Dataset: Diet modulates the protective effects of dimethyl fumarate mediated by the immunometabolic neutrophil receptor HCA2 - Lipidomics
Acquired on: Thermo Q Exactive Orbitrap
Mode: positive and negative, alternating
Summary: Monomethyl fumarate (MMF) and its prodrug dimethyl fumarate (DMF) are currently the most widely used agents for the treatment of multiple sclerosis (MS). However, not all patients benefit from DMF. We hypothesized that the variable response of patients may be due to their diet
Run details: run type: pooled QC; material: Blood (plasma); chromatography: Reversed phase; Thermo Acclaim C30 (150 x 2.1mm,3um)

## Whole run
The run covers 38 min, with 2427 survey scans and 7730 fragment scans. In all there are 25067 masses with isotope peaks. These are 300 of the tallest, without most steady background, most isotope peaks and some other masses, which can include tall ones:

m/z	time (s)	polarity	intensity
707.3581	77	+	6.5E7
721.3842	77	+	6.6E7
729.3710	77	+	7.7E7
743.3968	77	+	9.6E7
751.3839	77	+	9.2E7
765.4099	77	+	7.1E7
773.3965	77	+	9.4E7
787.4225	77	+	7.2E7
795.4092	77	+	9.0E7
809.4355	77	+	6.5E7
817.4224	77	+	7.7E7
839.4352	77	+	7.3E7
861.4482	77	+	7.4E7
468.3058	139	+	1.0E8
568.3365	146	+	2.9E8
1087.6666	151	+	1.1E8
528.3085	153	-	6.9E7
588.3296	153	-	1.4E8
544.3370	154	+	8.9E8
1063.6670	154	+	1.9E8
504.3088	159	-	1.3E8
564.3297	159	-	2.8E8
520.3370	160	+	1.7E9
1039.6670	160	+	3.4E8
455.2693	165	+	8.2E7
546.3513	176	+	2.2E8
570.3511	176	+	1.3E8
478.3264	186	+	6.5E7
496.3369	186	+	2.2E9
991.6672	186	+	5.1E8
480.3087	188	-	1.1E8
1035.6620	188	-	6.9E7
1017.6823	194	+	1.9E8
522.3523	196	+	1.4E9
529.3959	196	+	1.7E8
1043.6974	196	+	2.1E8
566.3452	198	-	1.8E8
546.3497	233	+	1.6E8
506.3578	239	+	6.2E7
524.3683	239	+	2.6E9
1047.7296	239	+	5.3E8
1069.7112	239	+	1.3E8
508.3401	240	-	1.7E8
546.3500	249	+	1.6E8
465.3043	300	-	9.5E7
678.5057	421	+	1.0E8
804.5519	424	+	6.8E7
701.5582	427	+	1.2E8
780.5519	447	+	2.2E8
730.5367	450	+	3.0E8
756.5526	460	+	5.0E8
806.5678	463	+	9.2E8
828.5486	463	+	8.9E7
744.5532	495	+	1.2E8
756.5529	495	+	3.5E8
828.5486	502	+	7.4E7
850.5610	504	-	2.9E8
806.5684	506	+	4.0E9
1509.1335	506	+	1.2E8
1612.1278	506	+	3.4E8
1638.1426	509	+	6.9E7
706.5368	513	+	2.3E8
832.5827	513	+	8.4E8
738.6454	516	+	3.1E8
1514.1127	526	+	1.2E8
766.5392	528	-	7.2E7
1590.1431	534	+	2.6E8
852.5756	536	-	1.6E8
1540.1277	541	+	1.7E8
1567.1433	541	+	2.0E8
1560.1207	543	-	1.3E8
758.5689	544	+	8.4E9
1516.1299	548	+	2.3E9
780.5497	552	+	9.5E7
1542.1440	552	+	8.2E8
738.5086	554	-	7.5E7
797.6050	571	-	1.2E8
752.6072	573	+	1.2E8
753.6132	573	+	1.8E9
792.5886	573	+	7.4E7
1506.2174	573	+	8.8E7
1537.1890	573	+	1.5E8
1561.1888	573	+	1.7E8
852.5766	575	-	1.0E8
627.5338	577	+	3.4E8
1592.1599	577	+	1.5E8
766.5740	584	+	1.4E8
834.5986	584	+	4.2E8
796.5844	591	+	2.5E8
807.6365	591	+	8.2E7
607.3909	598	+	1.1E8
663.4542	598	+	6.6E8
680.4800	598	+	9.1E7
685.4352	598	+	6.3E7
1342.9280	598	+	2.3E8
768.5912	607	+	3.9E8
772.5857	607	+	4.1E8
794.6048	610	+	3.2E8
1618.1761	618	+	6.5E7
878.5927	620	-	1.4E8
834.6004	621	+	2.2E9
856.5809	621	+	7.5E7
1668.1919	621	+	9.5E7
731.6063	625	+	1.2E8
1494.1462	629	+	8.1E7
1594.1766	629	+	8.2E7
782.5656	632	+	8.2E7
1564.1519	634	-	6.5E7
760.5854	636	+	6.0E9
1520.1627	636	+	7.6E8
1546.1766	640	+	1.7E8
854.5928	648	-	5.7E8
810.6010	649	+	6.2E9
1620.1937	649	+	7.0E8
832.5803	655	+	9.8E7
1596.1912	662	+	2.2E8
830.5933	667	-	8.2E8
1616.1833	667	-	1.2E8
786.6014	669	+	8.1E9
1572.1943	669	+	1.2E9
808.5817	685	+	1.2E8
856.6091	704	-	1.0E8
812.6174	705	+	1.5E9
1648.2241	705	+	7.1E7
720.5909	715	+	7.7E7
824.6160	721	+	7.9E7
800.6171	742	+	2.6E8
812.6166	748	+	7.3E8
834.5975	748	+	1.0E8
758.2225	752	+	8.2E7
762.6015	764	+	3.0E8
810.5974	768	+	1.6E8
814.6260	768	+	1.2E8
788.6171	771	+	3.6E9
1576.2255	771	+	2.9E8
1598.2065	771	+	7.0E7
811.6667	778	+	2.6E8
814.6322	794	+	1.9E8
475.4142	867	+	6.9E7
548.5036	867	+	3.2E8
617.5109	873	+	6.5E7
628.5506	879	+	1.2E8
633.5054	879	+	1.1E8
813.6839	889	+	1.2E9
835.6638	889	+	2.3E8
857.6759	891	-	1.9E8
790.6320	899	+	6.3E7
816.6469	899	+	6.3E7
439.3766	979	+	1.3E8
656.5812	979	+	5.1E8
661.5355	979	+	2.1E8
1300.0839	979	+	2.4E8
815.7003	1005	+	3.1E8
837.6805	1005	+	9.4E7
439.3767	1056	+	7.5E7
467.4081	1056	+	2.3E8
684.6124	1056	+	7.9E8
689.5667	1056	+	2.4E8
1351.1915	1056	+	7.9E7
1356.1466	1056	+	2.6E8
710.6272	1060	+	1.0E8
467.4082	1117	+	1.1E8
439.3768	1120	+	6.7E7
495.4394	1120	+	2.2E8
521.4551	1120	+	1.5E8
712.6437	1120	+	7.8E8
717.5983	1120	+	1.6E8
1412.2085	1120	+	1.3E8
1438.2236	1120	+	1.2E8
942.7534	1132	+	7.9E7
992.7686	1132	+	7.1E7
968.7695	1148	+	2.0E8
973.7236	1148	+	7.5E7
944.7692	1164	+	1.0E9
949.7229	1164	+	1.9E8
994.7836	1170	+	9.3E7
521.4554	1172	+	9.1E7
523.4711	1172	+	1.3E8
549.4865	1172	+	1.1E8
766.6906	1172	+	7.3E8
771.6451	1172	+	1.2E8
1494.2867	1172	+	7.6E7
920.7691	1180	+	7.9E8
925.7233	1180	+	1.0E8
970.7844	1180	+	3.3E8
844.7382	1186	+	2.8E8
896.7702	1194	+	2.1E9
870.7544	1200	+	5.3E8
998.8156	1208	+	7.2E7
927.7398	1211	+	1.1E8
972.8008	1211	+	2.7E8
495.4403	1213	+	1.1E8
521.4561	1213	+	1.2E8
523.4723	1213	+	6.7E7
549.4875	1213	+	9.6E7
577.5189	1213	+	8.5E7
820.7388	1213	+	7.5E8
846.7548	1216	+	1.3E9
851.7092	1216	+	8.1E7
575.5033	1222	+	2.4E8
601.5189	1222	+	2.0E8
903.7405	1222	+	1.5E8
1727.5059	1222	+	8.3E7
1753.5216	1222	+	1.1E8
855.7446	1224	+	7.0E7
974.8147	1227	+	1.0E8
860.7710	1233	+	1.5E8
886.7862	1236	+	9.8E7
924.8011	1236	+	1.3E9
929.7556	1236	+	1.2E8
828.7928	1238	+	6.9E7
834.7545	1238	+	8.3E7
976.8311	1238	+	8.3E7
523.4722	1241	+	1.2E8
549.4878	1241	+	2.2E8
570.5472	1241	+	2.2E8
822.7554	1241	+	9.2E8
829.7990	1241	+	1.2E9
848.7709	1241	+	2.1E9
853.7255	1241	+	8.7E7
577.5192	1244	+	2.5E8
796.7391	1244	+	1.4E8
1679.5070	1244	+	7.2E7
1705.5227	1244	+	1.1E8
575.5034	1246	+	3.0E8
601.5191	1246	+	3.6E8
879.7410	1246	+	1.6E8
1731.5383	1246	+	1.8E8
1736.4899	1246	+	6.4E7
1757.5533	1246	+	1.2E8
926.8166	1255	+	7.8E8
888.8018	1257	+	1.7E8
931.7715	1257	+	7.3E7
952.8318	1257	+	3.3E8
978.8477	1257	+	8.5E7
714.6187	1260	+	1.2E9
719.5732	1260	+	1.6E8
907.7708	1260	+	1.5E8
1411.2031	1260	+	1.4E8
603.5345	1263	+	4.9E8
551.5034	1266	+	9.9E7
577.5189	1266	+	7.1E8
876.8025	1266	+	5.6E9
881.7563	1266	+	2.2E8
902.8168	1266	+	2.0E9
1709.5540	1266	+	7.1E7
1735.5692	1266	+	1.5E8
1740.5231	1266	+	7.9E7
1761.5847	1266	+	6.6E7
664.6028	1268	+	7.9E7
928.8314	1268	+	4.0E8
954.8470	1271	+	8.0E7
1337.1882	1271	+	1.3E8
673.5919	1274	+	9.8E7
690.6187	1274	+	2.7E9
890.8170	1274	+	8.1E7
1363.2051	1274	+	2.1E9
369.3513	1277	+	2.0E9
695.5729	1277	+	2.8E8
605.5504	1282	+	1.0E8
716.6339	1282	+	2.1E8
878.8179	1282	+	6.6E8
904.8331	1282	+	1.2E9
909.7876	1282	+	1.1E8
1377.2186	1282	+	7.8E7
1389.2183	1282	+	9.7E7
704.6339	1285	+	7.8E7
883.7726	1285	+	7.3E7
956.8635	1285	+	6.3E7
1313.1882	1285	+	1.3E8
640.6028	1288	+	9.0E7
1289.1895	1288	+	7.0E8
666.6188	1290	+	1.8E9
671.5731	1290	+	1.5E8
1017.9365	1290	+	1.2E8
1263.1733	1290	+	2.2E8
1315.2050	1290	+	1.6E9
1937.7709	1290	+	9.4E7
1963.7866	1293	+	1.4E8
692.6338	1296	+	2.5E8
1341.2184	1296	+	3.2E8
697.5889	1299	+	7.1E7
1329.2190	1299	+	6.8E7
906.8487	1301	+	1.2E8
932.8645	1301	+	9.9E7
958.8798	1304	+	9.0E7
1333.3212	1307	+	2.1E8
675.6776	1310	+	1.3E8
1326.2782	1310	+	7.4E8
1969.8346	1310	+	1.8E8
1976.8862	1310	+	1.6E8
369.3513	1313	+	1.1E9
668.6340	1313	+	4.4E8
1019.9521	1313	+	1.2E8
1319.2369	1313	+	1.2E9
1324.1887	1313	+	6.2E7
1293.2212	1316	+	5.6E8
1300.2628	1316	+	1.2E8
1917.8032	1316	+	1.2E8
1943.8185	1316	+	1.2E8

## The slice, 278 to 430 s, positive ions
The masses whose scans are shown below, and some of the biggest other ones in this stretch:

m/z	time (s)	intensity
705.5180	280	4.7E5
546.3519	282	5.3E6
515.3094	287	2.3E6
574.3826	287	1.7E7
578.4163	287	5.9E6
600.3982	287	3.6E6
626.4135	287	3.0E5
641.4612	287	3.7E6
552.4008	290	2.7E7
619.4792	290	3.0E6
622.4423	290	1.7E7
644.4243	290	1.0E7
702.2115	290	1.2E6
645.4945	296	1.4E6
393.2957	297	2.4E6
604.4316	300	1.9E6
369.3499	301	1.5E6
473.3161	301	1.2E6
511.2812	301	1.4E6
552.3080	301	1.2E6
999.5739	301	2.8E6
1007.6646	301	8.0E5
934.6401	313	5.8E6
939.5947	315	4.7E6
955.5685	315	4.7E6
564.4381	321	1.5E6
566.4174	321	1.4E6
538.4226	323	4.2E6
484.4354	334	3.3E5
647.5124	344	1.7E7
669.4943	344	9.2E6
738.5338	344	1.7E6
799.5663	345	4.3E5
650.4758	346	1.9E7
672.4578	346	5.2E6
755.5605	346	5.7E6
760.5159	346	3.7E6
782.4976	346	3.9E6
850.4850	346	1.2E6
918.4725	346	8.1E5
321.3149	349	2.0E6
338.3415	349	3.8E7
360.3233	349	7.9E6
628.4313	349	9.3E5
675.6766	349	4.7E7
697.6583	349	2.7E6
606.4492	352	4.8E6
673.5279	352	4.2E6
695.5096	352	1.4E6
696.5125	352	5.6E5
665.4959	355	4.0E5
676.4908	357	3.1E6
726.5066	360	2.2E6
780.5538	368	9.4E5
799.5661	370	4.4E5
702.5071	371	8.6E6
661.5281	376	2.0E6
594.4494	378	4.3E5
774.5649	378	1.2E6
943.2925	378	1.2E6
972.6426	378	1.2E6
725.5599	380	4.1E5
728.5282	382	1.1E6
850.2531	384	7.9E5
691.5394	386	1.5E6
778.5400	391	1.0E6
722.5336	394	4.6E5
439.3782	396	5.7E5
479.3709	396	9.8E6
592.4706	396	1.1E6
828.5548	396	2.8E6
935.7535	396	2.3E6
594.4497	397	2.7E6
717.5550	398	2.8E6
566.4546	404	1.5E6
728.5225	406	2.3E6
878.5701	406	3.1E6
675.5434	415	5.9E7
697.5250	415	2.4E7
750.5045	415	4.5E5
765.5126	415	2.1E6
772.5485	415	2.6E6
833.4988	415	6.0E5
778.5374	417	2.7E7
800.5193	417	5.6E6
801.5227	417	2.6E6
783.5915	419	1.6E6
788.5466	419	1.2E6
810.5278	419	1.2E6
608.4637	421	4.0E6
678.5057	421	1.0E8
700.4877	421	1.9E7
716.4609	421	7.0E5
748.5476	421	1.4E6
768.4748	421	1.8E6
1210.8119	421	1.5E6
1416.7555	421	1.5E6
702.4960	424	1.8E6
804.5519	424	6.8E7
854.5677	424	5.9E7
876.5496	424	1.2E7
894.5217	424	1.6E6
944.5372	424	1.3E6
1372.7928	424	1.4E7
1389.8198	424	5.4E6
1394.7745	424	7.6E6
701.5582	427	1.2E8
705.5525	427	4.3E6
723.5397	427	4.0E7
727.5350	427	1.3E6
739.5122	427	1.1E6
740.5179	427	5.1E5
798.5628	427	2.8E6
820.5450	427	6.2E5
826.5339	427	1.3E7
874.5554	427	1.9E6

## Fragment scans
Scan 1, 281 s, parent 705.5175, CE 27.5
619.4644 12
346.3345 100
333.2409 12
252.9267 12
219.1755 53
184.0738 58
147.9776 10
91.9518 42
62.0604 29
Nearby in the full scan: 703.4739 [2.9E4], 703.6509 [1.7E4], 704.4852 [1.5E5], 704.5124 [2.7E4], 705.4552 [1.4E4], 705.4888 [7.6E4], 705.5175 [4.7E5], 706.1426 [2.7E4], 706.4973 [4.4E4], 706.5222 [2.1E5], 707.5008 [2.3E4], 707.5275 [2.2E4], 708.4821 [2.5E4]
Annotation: Formula candidates: C37H74N2O8P+, score 0.20. Fragments with one fitting formula: 62.0604 C2H8NO+.

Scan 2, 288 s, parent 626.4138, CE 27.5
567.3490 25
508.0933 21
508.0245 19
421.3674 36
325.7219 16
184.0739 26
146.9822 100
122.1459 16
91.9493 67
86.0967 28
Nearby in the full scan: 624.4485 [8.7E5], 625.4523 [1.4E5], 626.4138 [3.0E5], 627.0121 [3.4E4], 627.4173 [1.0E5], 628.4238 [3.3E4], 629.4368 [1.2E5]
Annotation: Tentative composition C32H62NNaO7P+. This ion alone may not settle the call. (p = 0.65).
Fragment ions: 86.0967: C5H12N+ | 146.9822: C2H5NaO4P+

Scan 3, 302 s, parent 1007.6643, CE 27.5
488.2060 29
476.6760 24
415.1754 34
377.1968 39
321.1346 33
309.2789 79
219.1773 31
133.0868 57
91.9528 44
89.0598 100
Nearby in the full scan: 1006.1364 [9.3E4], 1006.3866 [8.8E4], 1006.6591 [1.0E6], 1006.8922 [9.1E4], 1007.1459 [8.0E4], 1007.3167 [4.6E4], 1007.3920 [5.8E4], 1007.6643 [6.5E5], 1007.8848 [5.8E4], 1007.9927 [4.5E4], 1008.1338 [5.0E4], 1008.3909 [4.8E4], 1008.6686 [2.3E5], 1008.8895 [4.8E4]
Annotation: Fragments with one fitting formula: 89.0598 C4H9O2+. Commonly read as 89.0598 (polyethylene glycol unit), though other structures fit.

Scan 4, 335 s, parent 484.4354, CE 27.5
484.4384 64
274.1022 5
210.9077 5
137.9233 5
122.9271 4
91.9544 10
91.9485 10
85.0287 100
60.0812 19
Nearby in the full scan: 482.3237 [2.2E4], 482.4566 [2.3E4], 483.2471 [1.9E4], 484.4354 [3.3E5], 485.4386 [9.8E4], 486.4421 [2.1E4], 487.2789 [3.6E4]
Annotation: Ion formula C29H58NO4+; adduct and structure open. (p = 0.95). Likely class: Fatty Acyls. This scan alone may not settle the call.
Fragment ions: 60.0812: C3H10N+ | 85.0287: C4H5O2+ | 484.4384: C29H58NO4+ precursor

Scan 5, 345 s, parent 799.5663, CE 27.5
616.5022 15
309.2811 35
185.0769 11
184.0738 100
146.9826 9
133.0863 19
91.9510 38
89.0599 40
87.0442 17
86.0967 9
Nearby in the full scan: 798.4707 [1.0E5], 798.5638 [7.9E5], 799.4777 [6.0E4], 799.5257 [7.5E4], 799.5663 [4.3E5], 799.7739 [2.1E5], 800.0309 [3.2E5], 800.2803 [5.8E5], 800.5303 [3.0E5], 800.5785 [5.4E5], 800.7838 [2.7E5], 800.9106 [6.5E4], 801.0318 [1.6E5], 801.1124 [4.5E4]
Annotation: Probably PC 36:4;O, C44H80NO9P, as [M+H]+. What was isolated is the M+1 isotope of that ion. (p = 0.80) The spectrum may be mixed.

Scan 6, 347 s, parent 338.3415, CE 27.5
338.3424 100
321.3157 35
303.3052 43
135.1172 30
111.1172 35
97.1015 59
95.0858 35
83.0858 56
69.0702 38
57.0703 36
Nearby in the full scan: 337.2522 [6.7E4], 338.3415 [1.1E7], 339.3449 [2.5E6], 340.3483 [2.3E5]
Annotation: Lipid FA 22:1 amide (C22H43NO, [M+H]+), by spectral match.
Fragment ions: 57.0703: C4H9+ | 69.0702: C5H9+ | 83.0858: C6H11+ | 95.0858: C7H11+ | 97.1015: C7H13+ | 111.1172: C8H15+ | 135.1172: C10H15+ | 303.3052: C22H39+ (loss of H2O + NH3) | 321.3157: C22H41O+ (loss of NH3) | 338.3424: C22H44NO+ precursor

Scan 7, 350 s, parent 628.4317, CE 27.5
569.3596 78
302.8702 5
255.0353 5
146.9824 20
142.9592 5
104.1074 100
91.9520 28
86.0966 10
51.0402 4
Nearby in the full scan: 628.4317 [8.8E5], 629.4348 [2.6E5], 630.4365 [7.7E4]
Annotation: Probably LPC 24:1, C32H64NO7P, as [M+Na]+. (p = 0.89).
Fragment ions: 86.0966: C5H12N+ | 104.1074: C5H14NO+ | 146.9824: C2H5NaO4P+ | 569.3596: C29H55NaO7P+ (loss of C3H9N)

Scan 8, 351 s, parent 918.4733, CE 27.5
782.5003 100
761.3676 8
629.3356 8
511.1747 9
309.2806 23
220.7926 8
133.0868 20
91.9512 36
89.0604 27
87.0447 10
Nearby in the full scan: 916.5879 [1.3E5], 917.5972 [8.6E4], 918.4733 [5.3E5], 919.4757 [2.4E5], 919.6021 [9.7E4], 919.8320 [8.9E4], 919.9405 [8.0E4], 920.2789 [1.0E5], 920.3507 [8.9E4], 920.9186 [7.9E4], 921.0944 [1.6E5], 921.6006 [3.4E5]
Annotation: Fragments with one fitting formula: 89.0604 C4H9O2+, 87.0447 C4H7O2+. Commonly read as 89.0604 (polyethylene glycol unit), though other structures fit.

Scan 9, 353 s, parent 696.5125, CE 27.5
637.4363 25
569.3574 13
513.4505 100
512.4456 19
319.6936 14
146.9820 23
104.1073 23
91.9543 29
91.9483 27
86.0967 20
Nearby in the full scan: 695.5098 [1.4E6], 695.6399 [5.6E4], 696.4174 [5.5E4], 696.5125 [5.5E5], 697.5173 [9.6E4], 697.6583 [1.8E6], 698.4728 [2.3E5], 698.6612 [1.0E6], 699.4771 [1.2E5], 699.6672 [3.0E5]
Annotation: Ion formula C37H73N2NaO6P+; adduct and structure open. What was isolated is the M+1 isotope of that ion.

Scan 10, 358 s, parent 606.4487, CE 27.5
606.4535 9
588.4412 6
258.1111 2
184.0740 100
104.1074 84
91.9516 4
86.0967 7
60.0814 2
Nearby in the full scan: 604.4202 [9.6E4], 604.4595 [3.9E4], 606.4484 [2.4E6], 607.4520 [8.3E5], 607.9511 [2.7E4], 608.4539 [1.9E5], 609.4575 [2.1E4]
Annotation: Elutes with scan 7, and the two masses fit one molecule, C32H64NO7P, as [M+Na]+ there and [M+H]+ here. LPC 24:1, C32H64NO7P, [M+H]+; lysophosphatidylcholine by its class-specific fragments. Double-bond position and branching are not determined.
Fragment ions: 86.0967: C5H12N+ | 104.1074: C5H14NO+ | 184.0740: C5H15NO4P+ | 588.4412: C32H63NO6P+ (loss of H2O) | 606.4535: C32H65NO7P+ precursor

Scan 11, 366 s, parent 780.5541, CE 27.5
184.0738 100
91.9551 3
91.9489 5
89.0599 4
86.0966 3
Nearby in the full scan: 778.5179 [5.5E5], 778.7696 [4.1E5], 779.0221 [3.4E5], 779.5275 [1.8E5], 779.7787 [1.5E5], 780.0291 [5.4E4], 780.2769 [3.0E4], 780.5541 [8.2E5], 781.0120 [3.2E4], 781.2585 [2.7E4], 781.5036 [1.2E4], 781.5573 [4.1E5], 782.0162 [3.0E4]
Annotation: Fragments are those of a phosphatidylcholine. Mass fits PC 36:5, C44H78NO8P, as [M+H]+. Only the total of carbons and double bonds is known.
Fragment ions: 184.0738: C5H15NO4P+

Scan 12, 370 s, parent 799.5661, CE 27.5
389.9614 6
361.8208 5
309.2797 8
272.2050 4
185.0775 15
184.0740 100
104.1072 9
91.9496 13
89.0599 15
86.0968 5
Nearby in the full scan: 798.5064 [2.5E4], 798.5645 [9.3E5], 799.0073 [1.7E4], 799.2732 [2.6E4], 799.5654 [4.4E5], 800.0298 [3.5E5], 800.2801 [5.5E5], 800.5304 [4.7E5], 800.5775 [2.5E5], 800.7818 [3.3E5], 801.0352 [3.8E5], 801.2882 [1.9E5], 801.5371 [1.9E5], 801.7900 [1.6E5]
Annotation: Probably PC 36:4;O, C44H80NO9P, as [M+H]+. What was isolated is the M+1 isotope of that ion. (p = 0.80)

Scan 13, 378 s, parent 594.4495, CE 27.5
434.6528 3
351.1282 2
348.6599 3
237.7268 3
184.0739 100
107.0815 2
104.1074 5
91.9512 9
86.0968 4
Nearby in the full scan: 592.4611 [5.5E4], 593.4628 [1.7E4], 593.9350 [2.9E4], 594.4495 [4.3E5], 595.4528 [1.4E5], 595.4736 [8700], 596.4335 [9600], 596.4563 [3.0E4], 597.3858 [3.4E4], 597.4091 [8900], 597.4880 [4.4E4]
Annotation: [M+H]+ of LPC 23:0, C31H64NO7P (rule-based lipid annotation).
Fragment ions: 104.1074: C5H14NO+ | 184.0739: C5H15NO4P+

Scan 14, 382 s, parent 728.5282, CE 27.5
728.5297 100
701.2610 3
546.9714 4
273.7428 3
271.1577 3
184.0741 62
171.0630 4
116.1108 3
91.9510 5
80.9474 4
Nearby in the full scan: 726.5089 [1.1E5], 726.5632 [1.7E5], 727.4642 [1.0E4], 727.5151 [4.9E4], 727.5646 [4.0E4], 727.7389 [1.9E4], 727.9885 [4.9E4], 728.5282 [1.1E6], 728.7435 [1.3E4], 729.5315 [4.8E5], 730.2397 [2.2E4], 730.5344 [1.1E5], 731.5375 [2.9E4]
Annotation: Probably PC 32:3, C40H74NO8P, as [M+H]+. This scan alone may not settle the call. (p = 0.87).
Fragment ions: 184.0741: C5H15NO4P+ | 728.5297: C40H75NO8P+ precursor

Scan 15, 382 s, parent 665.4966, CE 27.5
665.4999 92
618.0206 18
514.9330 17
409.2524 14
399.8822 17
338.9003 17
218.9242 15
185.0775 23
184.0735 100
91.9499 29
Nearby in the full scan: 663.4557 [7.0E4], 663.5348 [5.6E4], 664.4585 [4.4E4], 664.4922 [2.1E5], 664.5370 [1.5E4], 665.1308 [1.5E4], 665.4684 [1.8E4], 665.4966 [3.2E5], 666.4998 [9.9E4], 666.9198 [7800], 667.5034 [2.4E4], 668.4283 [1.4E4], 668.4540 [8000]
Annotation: Tentative composition C35H71NO8P+. What was isolated is the M+1 isotope of that ion.

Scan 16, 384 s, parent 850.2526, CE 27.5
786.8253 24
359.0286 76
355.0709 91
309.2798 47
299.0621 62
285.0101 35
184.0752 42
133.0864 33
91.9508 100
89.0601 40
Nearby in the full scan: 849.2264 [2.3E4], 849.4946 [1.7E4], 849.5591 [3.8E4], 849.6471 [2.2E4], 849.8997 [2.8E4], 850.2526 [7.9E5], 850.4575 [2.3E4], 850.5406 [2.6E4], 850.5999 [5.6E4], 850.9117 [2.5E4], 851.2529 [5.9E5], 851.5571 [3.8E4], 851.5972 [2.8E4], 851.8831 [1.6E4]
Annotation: Reads as siloxane background ion. (p = 0.95)

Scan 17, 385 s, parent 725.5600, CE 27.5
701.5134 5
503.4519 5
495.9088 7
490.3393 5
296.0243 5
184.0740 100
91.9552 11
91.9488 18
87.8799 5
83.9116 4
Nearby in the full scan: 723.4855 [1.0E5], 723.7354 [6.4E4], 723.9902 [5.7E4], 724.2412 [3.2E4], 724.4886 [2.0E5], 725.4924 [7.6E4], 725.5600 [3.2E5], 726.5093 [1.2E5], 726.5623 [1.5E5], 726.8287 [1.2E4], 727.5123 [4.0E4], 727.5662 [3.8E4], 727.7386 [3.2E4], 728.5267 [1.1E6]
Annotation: Probably SM 36:4;O2, C41H77N2O6P, as [M+H]+. (p = 0.70).
Fragment ions: 184.0740: C5H15NO4P+

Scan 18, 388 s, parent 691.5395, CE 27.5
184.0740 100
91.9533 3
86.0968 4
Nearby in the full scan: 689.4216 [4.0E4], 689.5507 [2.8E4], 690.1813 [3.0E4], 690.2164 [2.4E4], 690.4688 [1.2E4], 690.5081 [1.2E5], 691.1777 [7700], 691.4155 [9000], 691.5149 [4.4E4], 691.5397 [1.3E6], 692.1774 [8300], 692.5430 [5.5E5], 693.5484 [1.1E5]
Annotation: Probably SM 32:1;O3, C37H75N2O7P, as [M+H]+. This scan alone may not settle the call. (p = 0.75).
Fragment ions: 86.0968: C5H12N+ | 184.0740: C5H15NO4P+

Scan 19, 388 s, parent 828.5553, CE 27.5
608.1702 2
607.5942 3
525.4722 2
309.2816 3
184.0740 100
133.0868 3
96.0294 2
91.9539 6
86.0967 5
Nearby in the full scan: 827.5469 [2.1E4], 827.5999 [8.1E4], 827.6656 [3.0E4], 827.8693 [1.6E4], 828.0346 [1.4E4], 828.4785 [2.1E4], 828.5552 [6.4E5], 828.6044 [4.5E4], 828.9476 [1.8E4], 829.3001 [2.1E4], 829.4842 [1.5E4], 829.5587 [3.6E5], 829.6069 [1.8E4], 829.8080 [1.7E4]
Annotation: Lipid: PC 40:9 (C48H78NO8P, [M+H]+).
Fragment ions: 86.0967: C5H12N+ | 184.0740: C5H15NO4P+

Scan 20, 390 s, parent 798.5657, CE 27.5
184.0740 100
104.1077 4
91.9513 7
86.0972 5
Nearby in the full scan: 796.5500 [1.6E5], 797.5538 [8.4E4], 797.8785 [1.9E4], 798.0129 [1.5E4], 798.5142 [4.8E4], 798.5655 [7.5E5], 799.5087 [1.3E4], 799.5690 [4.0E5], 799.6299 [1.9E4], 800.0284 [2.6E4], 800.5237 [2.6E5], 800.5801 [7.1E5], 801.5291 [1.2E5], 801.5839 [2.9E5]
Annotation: [M+H]+ of PC 36:4;O, C44H80NO9P. (p = 0.96).
Fragment ions: 86.0972: C5H12N+ | 104.1077: C5H14NO+ | 184.0740: C5H15NO4P+

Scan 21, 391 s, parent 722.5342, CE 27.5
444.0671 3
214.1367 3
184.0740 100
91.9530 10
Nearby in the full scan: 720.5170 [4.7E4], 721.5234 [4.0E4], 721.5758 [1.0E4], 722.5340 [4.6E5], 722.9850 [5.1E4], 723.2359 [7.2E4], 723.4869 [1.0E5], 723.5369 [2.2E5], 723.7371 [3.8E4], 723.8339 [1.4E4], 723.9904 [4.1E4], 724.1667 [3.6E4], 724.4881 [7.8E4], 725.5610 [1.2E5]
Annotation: Tentatively the lipid PC 30:0;O (C38H76NO9P, [M+H]+). This scan alone may not settle the call. (p = 0.69).
Fragment ions: 184.0740: C5H15NO4P+

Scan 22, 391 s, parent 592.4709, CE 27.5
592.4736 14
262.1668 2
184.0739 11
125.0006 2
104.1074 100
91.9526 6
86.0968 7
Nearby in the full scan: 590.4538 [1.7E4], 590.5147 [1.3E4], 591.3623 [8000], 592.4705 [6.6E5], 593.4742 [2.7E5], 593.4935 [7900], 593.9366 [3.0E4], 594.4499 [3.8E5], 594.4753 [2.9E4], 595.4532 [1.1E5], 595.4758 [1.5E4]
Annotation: [M+H]+ of LPC O-24:1, C32H66NO6P. (p = 0.95).
Fragment ions: 86.0968: C5H12N+ | 104.1074: C5H14NO+ | 184.0739: C5H15NO4P+ | 592.4736: C32H67NO6P+ precursor

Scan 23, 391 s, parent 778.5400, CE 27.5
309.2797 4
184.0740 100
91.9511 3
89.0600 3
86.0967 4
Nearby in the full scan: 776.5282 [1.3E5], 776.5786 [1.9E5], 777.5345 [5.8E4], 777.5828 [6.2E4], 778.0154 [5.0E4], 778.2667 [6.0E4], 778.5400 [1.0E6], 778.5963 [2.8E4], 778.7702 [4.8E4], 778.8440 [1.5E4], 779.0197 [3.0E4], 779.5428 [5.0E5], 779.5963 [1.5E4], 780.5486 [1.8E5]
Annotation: Lipid: PC 36:6 (C44H76NO8P, [M+H]+).
Fragment ions: 184.0740: C5H15NO4P+

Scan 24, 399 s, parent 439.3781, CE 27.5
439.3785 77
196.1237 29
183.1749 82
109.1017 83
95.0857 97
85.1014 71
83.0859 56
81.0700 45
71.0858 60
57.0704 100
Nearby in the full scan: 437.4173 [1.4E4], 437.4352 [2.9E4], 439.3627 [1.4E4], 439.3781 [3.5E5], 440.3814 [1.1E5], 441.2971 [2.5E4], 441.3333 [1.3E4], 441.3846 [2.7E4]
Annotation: Ion C27H51O4+, likely [M+H-H2O]+ of C27H52O5; structure open. (p = 0.91). Likely class: Glycerolipids.
Fragment ions: 57.0704: C4H9+ | 71.0858: C5H11+ | 81.0700: C6H9+ | 83.0859: C6H11+ | 85.1014: C6H13+ | 95.0857: C7H11+ | 109.1017: C8H13+ | 183.1749: C12H23O+ | 439.3785: C27H51O4+ precursor

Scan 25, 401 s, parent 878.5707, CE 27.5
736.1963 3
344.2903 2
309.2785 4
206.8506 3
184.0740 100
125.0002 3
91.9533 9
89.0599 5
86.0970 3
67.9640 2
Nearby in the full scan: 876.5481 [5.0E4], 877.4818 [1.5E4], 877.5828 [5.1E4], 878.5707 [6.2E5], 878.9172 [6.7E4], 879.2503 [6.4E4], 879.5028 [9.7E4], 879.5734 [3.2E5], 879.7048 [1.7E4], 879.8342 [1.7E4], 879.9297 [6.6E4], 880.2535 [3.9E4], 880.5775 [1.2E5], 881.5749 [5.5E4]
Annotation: Fragments are those of a phosphatidylcholine. Mass fits PC 44:12, C52H80NO8P, as [M+H]+. Only the total of carbons and double bonds is known.
Fragment ions: 184.0740: C5H15NO4P+ | 309.2785: C20H37O2+

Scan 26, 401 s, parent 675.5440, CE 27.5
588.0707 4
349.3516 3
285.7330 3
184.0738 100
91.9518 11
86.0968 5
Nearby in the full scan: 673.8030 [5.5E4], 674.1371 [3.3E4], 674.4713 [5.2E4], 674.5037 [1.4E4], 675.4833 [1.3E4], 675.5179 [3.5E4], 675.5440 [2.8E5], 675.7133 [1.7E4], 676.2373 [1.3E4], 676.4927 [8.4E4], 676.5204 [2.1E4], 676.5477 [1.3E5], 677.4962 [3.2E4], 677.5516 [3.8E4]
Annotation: Lipid: SM 32:1;O2 (C37H75N2O6P, [M+H]+). Sum composition; the individual chains are not resolved.
Fragment ions: 86.0968: C5H12N+ | 184.0738: C5H15NO4P+

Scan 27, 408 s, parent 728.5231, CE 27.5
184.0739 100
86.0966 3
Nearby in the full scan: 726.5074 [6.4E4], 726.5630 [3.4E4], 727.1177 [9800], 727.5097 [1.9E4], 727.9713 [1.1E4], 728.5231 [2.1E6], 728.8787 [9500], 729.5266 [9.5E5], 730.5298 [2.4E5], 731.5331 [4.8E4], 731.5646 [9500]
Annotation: Ion C40H75NO8P+, likely [M+H]+ of C40H74NO8P; structure open. (p = 0.72).
Fragment ions: 184.0739: C5H15NO4P+

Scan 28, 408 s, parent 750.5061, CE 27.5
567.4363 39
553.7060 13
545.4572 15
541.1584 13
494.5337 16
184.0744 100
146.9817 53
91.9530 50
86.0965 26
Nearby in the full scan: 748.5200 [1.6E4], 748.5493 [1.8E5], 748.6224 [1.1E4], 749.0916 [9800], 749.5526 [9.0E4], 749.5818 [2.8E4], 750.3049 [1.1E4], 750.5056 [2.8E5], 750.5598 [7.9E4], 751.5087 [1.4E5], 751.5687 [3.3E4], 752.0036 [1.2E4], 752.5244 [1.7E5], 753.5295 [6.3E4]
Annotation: Tentative composition C40H74NNaO8P+. (p = 0.79). Likely class: Glycerophospholipids.
Fragment ions: 86.0965: C5H12N+ | 146.9817: C2H5NaO4P+ | 494.5337: C33H68NO+

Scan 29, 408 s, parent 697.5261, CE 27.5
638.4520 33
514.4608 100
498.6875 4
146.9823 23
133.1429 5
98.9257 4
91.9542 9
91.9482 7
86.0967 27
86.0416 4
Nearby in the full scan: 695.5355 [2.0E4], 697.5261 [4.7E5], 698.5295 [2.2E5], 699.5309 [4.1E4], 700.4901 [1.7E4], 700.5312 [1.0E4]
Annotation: Appears at about the same time as scan 26, and the two masses fit one molecule, C37H75N2O6P, as [M+H]+ there and [M+Na]+ here. [M+Na]+ of SM 32:1;O2, C37H75N2O6P. (p = 0.93).
Fragment ions: 86.0967: C5H12N+ | 146.9823: C2H5NaO4P+ | 638.4520: C34H66NNaO6P+ (loss of C3H9N)

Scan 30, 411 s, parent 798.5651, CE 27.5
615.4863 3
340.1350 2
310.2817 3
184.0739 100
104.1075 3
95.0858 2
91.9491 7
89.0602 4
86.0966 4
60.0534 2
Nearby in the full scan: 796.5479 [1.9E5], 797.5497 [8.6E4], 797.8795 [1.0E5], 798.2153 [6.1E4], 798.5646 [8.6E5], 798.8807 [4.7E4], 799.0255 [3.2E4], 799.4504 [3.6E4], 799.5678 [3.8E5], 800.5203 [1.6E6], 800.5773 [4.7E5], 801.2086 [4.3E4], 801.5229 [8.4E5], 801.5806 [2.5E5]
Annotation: [M+H]+ of PC 36:4;O, C44H80NO9P. (p = 0.95).
Fragment ions: 184.0739: C5H15NO4P+

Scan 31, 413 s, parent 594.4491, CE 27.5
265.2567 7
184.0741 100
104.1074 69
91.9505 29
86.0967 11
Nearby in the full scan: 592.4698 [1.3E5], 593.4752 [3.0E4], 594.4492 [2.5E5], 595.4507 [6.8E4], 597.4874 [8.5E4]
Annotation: LPC 23:0, C31H64NO7P, [M+H]+; lysophosphatidylcholine by its class-specific fragments. Branching and the place of the chain on the backbone are not determined.
Fragment ions: 86.0967: C5H12N+ | 104.1074: C5H14NO+ | 184.0741: C5H15NO4P+

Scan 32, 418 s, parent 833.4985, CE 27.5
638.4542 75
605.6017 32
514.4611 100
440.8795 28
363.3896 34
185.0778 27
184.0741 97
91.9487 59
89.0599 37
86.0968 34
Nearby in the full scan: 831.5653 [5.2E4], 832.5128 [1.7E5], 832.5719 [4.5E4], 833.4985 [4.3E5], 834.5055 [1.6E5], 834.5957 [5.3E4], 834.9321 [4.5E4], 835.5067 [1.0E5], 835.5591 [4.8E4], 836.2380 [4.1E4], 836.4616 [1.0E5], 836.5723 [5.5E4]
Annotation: Fragments with one fitting formula: 89.0599 C4H9O2+, 86.0968 C5H12N+. Commonly read as 89.0599 (polyethylene glycol unit), though other structures fit.

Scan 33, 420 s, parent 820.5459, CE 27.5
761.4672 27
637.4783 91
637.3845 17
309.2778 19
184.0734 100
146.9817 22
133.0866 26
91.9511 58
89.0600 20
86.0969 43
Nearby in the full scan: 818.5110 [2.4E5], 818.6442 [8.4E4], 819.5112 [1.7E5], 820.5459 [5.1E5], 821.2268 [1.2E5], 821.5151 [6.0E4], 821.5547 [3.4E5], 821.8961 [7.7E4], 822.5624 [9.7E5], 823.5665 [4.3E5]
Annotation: This mass peaks at the same time as that of scan 20, and the two masses fit one molecule, C44H80NO9P, as [M+H]+ there and [M+Na]+ here. So this ion is probably C44H80NNaO9P+.
Fragment ions: 86.0969: C5H12N+ | 146.9817: C2H5NaO4P+

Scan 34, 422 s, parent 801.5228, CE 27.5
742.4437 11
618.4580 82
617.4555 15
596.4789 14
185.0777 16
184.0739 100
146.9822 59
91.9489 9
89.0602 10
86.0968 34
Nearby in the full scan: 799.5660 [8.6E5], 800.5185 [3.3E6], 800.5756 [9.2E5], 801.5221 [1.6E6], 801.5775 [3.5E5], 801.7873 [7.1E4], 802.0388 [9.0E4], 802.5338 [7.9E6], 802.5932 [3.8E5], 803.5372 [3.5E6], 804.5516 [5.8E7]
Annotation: Tentative composition C44H76NNaO8P+. What was isolated is the M+1 isotope of that ion. (p = 0.76)

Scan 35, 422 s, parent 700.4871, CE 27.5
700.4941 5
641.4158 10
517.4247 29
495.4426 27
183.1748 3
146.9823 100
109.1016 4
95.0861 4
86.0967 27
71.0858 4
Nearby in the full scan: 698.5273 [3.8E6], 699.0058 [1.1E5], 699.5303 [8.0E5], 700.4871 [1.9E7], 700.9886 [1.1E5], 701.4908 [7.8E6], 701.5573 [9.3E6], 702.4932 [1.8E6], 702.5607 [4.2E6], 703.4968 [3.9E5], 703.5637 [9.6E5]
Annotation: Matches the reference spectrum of PC 28:0: C36H72NO8P, ion [M+Na]+. Sum composition; the individual chains are not resolved.
Fragment ions: 71.0858: C5H11+ | 86.0967: C5H12N+ | 95.0861: C7H11+ | 109.1016: C8H13+ | 146.9823: C2H5NaO4P+ | 700.4941: C36H72NNaO8P+ precursor

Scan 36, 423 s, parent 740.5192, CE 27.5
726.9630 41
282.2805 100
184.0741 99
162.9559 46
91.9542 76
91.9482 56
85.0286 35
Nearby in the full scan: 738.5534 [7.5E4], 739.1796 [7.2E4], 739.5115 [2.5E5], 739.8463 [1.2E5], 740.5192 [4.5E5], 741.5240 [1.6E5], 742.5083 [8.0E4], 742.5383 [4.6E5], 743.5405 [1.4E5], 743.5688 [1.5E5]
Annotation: Tentative composition C41H75NO8P+. (p = 0.76). Likely class: Glycerophospholipids.
Fragment ions: 85.0286: C4H5O2+ | 184.0741: C5H15NO4P+ | 282.2805: C18H36NO+

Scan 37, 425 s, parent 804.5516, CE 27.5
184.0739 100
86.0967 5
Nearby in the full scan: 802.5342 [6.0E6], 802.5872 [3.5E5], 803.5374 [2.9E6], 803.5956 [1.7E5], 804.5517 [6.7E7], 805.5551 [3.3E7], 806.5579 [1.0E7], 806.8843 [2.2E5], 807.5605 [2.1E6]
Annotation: Ion C46H79NO8P+, likely [M+H]+ of C46H78NO8P; structure open. (p = 0.98).
Fragment ions: 86.0967: C5H12N+ | 184.0739: C5H15NO4P+

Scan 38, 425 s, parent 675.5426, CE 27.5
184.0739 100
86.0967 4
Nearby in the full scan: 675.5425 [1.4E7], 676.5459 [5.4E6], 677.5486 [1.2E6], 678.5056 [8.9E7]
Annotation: Ion C37H76N2O6P+, likely [M+H]+ of C37H75N2O6P; structure open. (p = 0.96).
Fragment ions: 184.0739: C5H15NO4P+

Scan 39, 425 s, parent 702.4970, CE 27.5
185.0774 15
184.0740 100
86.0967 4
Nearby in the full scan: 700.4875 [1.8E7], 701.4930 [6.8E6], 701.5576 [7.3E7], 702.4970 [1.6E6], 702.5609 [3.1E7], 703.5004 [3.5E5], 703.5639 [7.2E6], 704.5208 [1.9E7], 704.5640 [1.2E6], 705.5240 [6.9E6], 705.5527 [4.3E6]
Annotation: Tentative composition C36H72NNaO8P+. What was isolated is the M+2 isotope of that ion. (p = 0.73) The spectrum may be mixed.

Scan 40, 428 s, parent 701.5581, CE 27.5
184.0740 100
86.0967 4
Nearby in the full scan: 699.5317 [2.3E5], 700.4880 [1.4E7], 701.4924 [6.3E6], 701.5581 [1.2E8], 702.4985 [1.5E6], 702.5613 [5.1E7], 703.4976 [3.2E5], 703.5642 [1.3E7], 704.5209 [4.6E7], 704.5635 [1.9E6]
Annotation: sphingomyelin; SM 34:2;O2; C39H77N2O6P; [M+H]+.
Fragment ions: 86.0967: C5H12N+ | 184.0740: C5H15NO4P+

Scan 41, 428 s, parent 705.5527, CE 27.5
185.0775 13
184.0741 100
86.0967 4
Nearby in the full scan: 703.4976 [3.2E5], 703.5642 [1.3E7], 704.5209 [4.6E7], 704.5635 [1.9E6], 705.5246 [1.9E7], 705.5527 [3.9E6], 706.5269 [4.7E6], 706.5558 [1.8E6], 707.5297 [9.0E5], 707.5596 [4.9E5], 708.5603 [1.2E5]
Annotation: Probably SM 33:1;O3, C38H77N2O7P, as [M+H]+. This ion alone may not settle the call. (p = 0.75) The spectrum may be mixed.
Fragment ions: 184.0741: C5H15NO4P+

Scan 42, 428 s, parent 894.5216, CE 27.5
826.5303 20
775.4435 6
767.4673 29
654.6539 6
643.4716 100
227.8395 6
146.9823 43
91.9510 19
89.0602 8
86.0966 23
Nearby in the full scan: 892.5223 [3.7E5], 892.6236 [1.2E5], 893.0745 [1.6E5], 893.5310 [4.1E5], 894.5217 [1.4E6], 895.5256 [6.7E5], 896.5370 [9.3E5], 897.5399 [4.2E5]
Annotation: Fragments with one fitting formula: 89.0602 C4H9O2+, 86.0966 C5H12N+. Commonly read as 86.0966 (leucine or isoleucine immonium), though other structures fit.

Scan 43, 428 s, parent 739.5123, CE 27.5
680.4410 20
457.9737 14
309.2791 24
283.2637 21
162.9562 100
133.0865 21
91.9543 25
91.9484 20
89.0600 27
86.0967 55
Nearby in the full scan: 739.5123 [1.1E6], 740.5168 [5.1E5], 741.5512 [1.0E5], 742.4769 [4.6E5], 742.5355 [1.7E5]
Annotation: Elutes with scan 40, and together they fit one molecule, C39H77N2O6P, as [M+H]+ there and [M+K]+ here. Without that clue: Losses from the precursor: C3H9N to 680.4410. Fragments with one fitting formula: 89.0600 C4H9O2+, 86.0967 C5H12N+. Commonly read as 89.0600 (polyethylene glycol unit), 86.0967 (leucine or isoleucine immonium), though other structures fit.

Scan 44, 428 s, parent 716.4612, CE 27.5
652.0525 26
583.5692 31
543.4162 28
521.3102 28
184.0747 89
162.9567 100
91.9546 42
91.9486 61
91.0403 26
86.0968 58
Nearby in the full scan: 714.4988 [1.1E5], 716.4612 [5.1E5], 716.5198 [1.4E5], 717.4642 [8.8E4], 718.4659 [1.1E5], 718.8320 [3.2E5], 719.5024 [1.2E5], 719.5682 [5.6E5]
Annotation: Elutes with scan 35, and together they fit one molecule, C36H72NO8P, as [M+Na]+ there and [M+K]+ here. Probably PC 28:0, C36H72NO8P, as [M+K]+. This ion alone may not settle the call. (p = 0.90).
Fragment ions: 86.0968: C5H12N+ | 91.0403: C3H7O3+ | 162.9567: C2H5KO4P+

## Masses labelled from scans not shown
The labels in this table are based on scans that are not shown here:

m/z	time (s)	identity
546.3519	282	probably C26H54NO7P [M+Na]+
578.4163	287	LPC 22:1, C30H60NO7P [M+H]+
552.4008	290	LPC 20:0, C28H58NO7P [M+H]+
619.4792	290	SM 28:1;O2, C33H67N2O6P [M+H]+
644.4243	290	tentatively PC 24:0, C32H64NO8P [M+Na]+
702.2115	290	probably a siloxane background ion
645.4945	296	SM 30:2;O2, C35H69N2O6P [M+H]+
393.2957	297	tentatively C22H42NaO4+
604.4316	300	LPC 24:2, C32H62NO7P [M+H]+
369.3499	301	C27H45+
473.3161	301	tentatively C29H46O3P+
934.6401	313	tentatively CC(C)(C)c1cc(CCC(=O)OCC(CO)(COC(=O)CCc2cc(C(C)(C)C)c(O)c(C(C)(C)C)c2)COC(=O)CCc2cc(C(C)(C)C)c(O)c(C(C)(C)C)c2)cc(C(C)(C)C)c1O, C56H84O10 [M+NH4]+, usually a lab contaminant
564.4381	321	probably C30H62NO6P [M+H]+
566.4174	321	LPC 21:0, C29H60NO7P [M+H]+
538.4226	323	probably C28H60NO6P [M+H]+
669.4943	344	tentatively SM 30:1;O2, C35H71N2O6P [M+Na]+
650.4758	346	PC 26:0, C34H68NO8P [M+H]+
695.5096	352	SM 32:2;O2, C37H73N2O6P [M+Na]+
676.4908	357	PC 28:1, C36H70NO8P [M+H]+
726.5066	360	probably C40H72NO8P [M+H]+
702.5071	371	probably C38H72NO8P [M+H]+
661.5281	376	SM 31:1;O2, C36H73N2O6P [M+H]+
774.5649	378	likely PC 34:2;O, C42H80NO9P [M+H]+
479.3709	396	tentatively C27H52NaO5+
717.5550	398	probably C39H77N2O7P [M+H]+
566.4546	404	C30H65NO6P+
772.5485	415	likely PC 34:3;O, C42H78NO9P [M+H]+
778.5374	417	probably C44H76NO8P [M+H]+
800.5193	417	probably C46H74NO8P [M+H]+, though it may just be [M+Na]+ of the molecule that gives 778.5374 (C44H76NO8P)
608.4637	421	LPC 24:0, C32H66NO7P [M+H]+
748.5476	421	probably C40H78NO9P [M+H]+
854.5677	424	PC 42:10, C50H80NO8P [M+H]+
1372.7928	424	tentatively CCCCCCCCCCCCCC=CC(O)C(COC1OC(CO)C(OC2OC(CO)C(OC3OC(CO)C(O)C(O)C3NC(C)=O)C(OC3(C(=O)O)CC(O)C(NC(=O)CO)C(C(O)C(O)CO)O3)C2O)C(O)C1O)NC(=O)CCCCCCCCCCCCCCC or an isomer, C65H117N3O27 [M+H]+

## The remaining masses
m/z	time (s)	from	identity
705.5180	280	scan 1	unknown
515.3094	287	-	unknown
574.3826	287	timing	probably [M+Na]+ of the molecule that gives 552.4008 (LPC 20:0)
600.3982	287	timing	probably [M+Na]+ of the molecule that gives 578.4163 (LPC 22:1)
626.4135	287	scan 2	tentatively C32H62NNaO7P+
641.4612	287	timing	probably [M+Na]+ of the molecule that gives 619.4792 (SM 28:1;O2)
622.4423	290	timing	probably [M+H]+ of the molecule that gives 644.4243 (tentatively PC 24:0)
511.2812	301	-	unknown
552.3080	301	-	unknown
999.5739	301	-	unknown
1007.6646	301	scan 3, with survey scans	probably an isotope peak of 1006.6586
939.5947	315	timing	probably [M+Na]+ of the molecule that gives 934.6401 (C56H84O10), usually a lab contaminant
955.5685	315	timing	probably [M+K]+ of the molecule that gives 934.6401 (C56H84O10), usually a lab contaminant
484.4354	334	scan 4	probably C29H58NO4+
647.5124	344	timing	probably [M+H]+ of the molecule that gives 669.4943 (tentatively SM 30:1;O2)
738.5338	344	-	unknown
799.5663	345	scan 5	perhaps an isotope peak of C44H81NO9P+
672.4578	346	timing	probably [M+Na]+ of the molecule that gives 650.4758 (PC 26:0)
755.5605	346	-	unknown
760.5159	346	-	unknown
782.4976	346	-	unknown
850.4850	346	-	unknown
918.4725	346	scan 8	unknown
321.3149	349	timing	probably [M+H-NH3]+ of the molecule that gives 338.3415 (putatively FA 22:1 amide), usually a lab contaminant
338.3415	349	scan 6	putatively FA 22:1 amide, C22H43NO [M+H]+, usually a lab contaminant
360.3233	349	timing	probably [M+Na]+ of the molecule that gives 338.3415 (putatively FA 22:1 amide), usually a lab contaminant
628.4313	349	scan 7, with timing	probably [M+Na]+ of the molecule that gives 606.4492 (LPC 24:1)
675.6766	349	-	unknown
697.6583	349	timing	probably [2M+Na]+ of the molecule that gives 338.3415 (putatively FA 22:1 amide), usually a lab contaminant
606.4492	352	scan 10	LPC 24:1, C32H64NO7P [M+H]+
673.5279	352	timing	probably [M+H]+ of the molecule that gives 695.5096 (SM 32:2;O2)
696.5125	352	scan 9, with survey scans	probably an isotope peak of 695.5096
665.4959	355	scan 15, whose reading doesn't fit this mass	unknown
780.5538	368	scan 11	PC 36:5, C44H78NO8P [M+H]+
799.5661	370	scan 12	perhaps an isotope peak of C44H81NO9P+
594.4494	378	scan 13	LPC 23:0, C31H64NO7P [M+H]+
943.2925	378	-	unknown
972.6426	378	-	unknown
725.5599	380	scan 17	likely SM 36:4;O2, C41H77N2O6P [M+H]+
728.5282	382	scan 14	likely PC 32:3, C40H74NO8P [M+H]+
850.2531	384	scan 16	probably a siloxane background ion
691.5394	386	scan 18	likely SM 32:1;O3, C37H75N2O7P [M+H]+
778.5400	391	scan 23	PC 36:6, C44H76NO8P [M+H]+
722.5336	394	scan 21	tentatively PC 30:0;O, C38H76NO9P [M+H]+
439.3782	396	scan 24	probably C27H52O5 [M+H-H2O]+
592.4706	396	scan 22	LPC O-24:1, C32H66NO6P [M+H]+
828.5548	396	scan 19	PC 40:9, C48H78NO8P [M+H]+
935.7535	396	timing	probably [2M+Na]+ of the molecule that gives 439.3782 (C27H52O5)
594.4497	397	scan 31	LPC 23:0, C31H64NO7P [M+H]+
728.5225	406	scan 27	probably C40H74NO8P [M+H]+
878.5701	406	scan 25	PC 44:12, C52H80NO8P [M+H]+
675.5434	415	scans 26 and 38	SM 32:1;O2, C37H75N2O6P [M+H]+
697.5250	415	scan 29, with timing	probably [M+Na]+ of the molecule that gives 675.5434 (SM 32:1;O2)
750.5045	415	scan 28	tentatively C40H74NNaO8P+
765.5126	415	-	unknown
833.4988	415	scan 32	unknown
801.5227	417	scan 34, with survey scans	probably an isotope peak of 800.5193
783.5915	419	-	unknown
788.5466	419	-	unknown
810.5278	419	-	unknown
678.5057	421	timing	probably [M+H]+ of the molecule that gives 700.4877 (putatively PC 28:0)
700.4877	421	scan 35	putatively PC 28:0, C36H72NO8P [M+Na]+
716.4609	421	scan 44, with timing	probably [M+K]+ of the molecule that gives 700.4877 (putatively PC 28:0)
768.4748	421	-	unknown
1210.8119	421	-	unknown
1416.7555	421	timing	probably [M+2Na-H]+ of the molecule that gives 1372.7928 (C65H117N3O27)
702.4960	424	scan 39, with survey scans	probably an isotope peak of 700.4877
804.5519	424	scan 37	probably C46H78NO8P [M+H]+
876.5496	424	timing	probably [M+Na]+ of the molecule that gives 854.5677 (PC 42:10)
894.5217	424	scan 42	unknown
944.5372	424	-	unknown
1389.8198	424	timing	probably [M+NH4]+ of the molecule that gives 1372.7928 (C65H117N3O27)
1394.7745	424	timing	probably [M+Na]+ of the molecule that gives 1372.7928 (C65H117N3O27)
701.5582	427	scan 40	SM 34:2;O2, C39H77N2O6P [M+H]+
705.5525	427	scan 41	likely SM 33:1;O3, C38H77N2O7P [M+H]+ (the spectrum may be mixed)
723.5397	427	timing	probably [M+Na]+ of the molecule that gives 701.5582 (SM 34:2;O2)
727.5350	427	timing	probably [M+Na]+ of the molecule that gives 705.5525 (likely SM 33:1;O3)
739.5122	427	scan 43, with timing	probably [M+K]+ of the molecule that gives 701.5582 (SM 34:2;O2)
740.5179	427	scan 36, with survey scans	probably an isotope peak of 739.5122, and not the ion that its scan alone suggests
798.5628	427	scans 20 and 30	PC 36:4;O, C44H80NO9P [M+H]+
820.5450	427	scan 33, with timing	probably [M+Na]+ of the molecule that gives 798.5628 (PC 36:4;O)
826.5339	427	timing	probably [M+Na]+ of the molecule that gives 804.5519 (C46H78NO8P)
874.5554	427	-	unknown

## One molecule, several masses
- At 287 s, 2 masses probably come from one molecule, LPC 22:1 (C30H60NO7P): 578.4163 [M+H]+ and 600.3982 [M+Na]+.
- At 290 s, 2 masses probably come from one molecule, LPC 20:0 (C28H58NO7P): 552.4008 [M+H]+ and 574.3826 [M+Na]+.
- At 290 s, 2 masses probably come from one molecule, SM 28:1;O2 (C33H67N2O6P): 619.4792 [M+H]+ and 641.4612 [M+Na]+.
- At 290 s, 2 masses probably come from one molecule, tentatively PC 24:0 (C32H64NO8P): 644.4243 [M+Na]+ and 622.4423 [M+H]+.
- At 313 s, 3 masses probably come from one molecule, tentatively CC(C)(C)c1cc(CCC(=O)OCC(CO)(COC(=O)CCc2cc(C(C)(C)C)c(O)c(C(C)(C)C)c2)COC(=O)CCc2cc(C(C)(C)C)c(O)c(C(C)(C)C)c2)cc(C(C)(C)C)c1O (C56H84O10), usually a lab contaminant: 934.6401 [M+NH4]+, 939.5947 [M+Na]+ and 955.5685 [M+K]+.
- At 344 s, 2 masses probably come from one molecule, tentatively SM 30:1;O2 (C35H71N2O6P): 669.4943 [M+Na]+ and 647.5124 [M+H]+.
- At 346 s, 2 masses probably come from one molecule, PC 26:0 (C34H68NO8P): 650.4758 [M+H]+ and 672.4578 [M+Na]+.
- At 349 s, 4 masses probably come from one molecule, putatively FA 22:1 amide (C22H43NO), usually a lab contaminant: 338.3415 [M+H]+, 360.3233 [M+Na]+, 697.6583 [2M+Na]+ and 321.3149 [M+H-NH3]+.
- At 352 s, 2 masses probably come from one molecule, LPC 24:1 (C32H64NO7P): 606.4492 [M+H]+ and 628.4313 [M+Na]+.
- At 352 s, 2 masses probably come from one molecule, SM 32:2;O2 (C37H73N2O6P): 695.5096 [M+Na]+ and 673.5279 [M+H]+.
- At 396 s, 2 masses probably come from one molecule, C27H52O5: 439.3782 [M+H-H2O]+ and 935.7535 [2M+Na]+.
- At 415 s, 2 masses probably come from one molecule, SM 32:1;O2 (C37H75N2O6P): 675.5434 [M+H]+ and 697.5250 [M+Na]+.
- At 421 s, 3 masses probably come from one molecule, putatively PC 28:0 (C36H72NO8P): 700.4877 [M+Na]+, 678.5057 [M+H]+ and 716.4609 [M+K]+.
- At 424 s, 2 masses probably come from one molecule, PC 42:10 (C50H80NO8P): 854.5677 [M+H]+ and 876.5496 [M+Na]+.
- At 424 s, 4 masses probably come from one molecule, tentatively CCCCCCCCCCCCCC=CC(O)C(COC1OC(CO)C(OC2OC(CO)C(OC3OC(CO)C(O)C(O)C3NC(C)=O)C(OC3(C(=O)O)CC(O)C(NC(=O)CO)C(C(O)C(O)CO)O3)C2O)C(O)C1O)NC(=O)CCCCCCCCCCCCCCC or an isomer (C65H117N3O27): 1372.7928 [M+H]+, 1394.7745 [M+Na]+, 1389.8198 [M+NH4]+ and 1416.7555 [M+2Na-H]+.
- At 424 s, 2 masses probably come from one molecule, C46H78NO8P: 804.5519 [M+H]+ and 826.5339 [M+Na]+.
- At 427 s, 3 masses probably come from one molecule, SM 34:2;O2 (C39H77N2O6P): 701.5582 [M+H]+, 723.5397 [M+Na]+ and 739.5122 [M+K]+.
- At 427 s, 2 masses probably come from one molecule, likely SM 33:1;O3 (C38H77N2O7P): 705.5525 [M+H]+ and 727.5350 [M+Na]+.
- At 427 s, 2 masses probably come from one molecule, PC 36:4;O (C44H80NO9P): 798.5628 [M+H]+ and 820.5450 [M+Na]+.